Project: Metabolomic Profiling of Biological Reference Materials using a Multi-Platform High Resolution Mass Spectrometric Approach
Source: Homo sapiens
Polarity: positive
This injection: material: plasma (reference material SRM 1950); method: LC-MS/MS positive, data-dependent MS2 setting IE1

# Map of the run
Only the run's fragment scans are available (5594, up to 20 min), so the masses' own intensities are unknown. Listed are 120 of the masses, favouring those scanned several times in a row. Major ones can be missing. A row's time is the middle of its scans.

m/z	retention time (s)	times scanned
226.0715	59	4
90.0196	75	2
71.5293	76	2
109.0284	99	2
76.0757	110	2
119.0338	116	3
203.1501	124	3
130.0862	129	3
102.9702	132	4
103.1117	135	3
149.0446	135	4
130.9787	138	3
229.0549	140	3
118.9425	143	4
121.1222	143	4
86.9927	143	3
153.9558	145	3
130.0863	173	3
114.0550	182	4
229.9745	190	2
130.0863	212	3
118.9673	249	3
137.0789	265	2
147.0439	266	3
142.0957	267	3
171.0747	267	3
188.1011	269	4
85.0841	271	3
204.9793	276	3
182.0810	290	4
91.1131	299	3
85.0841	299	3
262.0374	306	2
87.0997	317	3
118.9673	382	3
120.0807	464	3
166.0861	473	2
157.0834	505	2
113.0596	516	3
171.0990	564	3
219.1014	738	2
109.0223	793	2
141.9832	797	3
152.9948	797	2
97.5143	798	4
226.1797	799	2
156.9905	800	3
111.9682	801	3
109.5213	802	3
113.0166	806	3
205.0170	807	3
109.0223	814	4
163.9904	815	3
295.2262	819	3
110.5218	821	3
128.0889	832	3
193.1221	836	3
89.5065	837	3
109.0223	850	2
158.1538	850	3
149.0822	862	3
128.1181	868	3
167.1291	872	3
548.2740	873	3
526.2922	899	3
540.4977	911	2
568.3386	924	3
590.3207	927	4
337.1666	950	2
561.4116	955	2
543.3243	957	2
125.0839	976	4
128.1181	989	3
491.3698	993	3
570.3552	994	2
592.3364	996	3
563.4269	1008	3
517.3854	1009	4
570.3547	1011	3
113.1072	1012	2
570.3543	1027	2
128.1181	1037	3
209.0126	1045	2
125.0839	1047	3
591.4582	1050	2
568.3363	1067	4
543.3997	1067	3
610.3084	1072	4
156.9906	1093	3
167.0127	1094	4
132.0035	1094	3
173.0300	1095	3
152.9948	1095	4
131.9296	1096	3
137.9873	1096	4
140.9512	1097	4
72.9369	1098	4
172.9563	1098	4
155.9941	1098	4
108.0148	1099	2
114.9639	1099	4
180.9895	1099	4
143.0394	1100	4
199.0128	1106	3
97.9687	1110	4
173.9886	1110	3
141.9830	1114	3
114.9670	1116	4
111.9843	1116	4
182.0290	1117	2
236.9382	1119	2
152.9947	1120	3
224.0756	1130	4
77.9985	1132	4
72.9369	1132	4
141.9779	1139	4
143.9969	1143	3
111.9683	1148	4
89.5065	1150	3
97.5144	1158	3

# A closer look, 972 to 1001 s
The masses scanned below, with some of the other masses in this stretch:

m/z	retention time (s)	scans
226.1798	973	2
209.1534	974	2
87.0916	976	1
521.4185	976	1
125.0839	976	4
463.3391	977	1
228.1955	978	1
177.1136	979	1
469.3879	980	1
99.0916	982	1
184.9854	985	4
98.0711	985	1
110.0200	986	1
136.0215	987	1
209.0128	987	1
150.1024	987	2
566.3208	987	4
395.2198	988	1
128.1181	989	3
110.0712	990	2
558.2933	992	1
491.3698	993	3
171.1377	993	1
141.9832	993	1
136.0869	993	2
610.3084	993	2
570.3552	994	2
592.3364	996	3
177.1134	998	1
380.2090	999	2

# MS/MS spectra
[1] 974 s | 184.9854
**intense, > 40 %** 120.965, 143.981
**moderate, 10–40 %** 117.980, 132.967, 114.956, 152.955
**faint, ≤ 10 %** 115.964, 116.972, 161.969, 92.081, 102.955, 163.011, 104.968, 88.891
Likely inorganic or metal-containing ion.

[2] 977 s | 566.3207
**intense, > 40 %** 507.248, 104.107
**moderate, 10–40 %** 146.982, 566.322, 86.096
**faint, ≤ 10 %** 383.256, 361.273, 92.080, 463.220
Likely the lipid LPC 20:4 (C28H50NO7P, [M+Na]+).
Assigned peaks: 86.096 C5H12N+ | 104.107 C5H14NO+ | 146.982 C2H5NaO4P+ | 507.248 C25H41NaO7P+ | 566.322 C28H50NNaO7P+ precursor

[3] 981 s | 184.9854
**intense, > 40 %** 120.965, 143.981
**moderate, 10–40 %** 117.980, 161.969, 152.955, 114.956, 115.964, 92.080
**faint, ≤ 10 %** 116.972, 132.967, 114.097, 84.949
Likely inorganic or metal-containing ion.

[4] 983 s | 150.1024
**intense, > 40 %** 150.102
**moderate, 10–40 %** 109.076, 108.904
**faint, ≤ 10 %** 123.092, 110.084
Tentative composition C8H12N3+.
Assigned peaks: 109.076 C6H9N2+ | 123.092 C7H11N2+ | 150.102 C8H12N3+ precursor

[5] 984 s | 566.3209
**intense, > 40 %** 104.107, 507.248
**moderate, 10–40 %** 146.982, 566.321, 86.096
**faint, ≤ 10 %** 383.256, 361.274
Likely the lipid LPC 20:4 (C28H50NO7P, [M+Na]+).
Assigned peaks: 86.096 C5H12N+ | 104.107 C5H14NO+ | 146.982 C2H5NaO4P+ | 507.248 C25H41NaO7P+ | 566.321 C28H50NNaO7P+ precursor

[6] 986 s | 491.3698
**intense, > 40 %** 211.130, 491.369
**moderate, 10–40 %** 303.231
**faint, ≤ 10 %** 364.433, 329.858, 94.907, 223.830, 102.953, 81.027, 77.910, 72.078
Not annotated.

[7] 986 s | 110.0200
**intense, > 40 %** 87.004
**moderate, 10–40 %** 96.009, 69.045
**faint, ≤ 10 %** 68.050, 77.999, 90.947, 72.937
Likely inorganic or metal-containing ion.

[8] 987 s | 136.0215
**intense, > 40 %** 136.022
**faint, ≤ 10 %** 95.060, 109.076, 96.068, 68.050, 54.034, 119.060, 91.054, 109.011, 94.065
Tentative composition C7H6NS+. The call may need more than this one scan.

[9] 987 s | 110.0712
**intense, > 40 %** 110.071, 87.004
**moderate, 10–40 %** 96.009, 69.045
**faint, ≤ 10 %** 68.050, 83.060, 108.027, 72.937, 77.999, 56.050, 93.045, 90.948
C5H8N3+; most likely C5H7N3 as [M+H]+. No structure assigned.

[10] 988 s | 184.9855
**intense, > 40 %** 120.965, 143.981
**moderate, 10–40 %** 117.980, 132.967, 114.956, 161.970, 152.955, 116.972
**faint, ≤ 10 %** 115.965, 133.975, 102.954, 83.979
Likely inorganic or metal-containing ion. This scan alone may not settle the call.

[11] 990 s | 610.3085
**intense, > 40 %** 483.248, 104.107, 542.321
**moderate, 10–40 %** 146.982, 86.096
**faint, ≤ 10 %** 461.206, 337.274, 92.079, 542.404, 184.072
Fragments with one fitting formula: 104.107 C5H14NO+, 86.096 C5H12N+. Commonly read as 104.107 (choline), though other structures fit. Candidate ion formulas, none certain: C31H45N3NaO8+ 0.12.

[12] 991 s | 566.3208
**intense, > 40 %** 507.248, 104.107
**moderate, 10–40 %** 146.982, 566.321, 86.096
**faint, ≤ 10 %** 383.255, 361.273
Likely the lipid LPC 20:4 (C28H50NO7P, [M+Na]+).
Assigned peaks: 86.096 C5H12N+ | 104.107 C5H14NO+ | 146.982 C2H5NaO4P+ | 507.248 C25H41NaO7P+ | 566.321 C28H50NNaO7P+ precursor

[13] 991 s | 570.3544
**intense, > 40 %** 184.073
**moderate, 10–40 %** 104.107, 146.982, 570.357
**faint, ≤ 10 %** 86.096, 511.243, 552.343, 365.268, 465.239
Composition C30H53NO7P+; not identified further.
Assigned peaks: 86.096 C5H12N+ | 104.107 C5H14NO+ | 184.073 C5H15NO4P+ | 552.343 C30H51NO6P+ | 570.357 C30H53NO7P+ precursor

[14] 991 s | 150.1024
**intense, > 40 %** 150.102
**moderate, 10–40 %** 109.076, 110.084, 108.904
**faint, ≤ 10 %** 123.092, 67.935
Composition C8H12N3+; not identified further.
Assigned peaks: 109.076 C6H9N2+ | 123.092 C7H11N2+ | 150.102 C8H12N3+ precursor

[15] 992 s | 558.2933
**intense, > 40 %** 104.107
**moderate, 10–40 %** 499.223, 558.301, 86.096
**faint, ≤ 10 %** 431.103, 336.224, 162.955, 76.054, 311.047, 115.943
Tentatively the lipid LPC 18:2 (C26H50NO7P, [M+K]+).
Assigned peaks: 86.096 C5H12N+ | 104.107 C5H14NO+ | 499.223 C23H41KO7P+ | 558.301 C26H50KNO7P+ precursor

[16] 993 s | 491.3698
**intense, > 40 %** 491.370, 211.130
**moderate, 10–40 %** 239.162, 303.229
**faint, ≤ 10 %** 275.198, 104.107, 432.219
Candidate ion formulas, none certain: C28H52NaO5+ 0.08.

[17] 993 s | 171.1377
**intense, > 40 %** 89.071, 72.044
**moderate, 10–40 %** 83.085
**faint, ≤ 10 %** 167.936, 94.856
Tentative composition C10H19O2+.

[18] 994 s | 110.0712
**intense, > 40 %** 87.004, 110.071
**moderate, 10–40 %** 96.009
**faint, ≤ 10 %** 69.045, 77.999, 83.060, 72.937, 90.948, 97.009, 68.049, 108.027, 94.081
Tentative composition C5H8N3+. This scan alone may not settle the call. Much of the strong signal is not assigned to this ion.

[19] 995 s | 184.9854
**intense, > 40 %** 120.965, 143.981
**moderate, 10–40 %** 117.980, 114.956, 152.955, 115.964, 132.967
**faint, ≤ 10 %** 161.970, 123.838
Likely inorganic or metal-containing ion.

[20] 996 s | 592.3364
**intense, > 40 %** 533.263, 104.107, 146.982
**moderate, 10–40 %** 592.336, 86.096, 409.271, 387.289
Tentatively the lipid LPC 22:5 (C30H52NO7P, [M+Na]+).
Assigned peaks: 86.096 C5H12N+ | 104.107 C5H14NO+ | 146.982 C2H5NaO4P+ | 387.289 C25H39O3+ | 533.263 C27H43NaO7P+ | 592.336 C30H52NNaO7P+ precursor

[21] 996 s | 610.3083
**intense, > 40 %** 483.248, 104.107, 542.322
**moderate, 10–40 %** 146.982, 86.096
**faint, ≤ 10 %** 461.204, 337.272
Fragments with one fitting formula: 104.107 C5H14NO+, 86.096 C5H12N+. Commonly read as 104.107 (choline), though other structures fit.

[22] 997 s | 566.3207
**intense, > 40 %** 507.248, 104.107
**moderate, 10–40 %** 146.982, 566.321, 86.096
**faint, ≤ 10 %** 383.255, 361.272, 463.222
Likely the lipid LPC 20:4 (C28H50NO7P, [M+Na]+).
Assigned peaks: 86.096 C5H12N+ | 104.107 C5H14NO+ | 146.982 C2H5NaO4P+ | 507.248 C25H41NaO7P+ | 566.321 C28H50NNaO7P+ precursor

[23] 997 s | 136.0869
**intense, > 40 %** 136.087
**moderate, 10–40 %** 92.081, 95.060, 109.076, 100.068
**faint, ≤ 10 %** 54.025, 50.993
Tentative composition C7H10N3+.

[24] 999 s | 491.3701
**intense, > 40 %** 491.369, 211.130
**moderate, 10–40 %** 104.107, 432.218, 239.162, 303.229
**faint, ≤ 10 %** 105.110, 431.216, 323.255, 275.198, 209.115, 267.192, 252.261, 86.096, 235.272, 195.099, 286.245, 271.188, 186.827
Fragments with one fitting formula: 104.107 C5H14NO+. Commonly read as 104.107 (choline), though other structures fit.

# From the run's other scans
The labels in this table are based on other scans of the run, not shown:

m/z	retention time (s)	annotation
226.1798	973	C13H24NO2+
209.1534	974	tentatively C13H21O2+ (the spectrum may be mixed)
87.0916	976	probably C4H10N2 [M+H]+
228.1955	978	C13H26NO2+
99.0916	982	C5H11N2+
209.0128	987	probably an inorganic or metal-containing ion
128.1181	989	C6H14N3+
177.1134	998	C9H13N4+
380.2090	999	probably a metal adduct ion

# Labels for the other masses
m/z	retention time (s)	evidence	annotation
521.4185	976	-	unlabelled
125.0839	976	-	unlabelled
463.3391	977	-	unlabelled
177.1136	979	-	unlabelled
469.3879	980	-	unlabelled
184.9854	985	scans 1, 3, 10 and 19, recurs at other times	probably an inorganic or metal-containing ion (perhaps background, or a peak's tail)
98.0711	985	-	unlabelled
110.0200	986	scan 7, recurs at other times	probably an inorganic or metal-containing ion (perhaps background, or a peak's tail)
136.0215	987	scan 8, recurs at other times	tentatively C7H6NS+ (perhaps background, or a peak's tail)
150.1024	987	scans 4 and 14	tentatively C8H12N3+
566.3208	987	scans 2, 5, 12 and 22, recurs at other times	likely LPC 20:4, C28H50NO7P [M+Na]+ (perhaps background, or a peak's tail)
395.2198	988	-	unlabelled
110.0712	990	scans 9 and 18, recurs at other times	probably C5H7N3 [M+H]+ (perhaps background, or a peak's tail)
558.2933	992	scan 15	tentatively LPC 18:2, C26H50NO7P [M+K]+
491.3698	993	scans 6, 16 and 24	unlabelled
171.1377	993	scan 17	tentatively C10H19O2+
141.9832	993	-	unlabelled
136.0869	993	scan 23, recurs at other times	tentatively C7H10N3+ (perhaps background, or a peak's tail)
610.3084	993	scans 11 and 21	unlabelled
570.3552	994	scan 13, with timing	probably [M+H]+ of the molecule that gives 592.3364 (tentatively LPC 22:5)
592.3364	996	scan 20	tentatively LPC 22:5, C30H52NO7P [M+Na]+

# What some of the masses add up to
- At 996 s, 2 masses probably come from one molecule, tentatively LPC 22:5 (C30H52NO7P): 592.3364 [M+Na]+ and 570.3552 [M+H]+.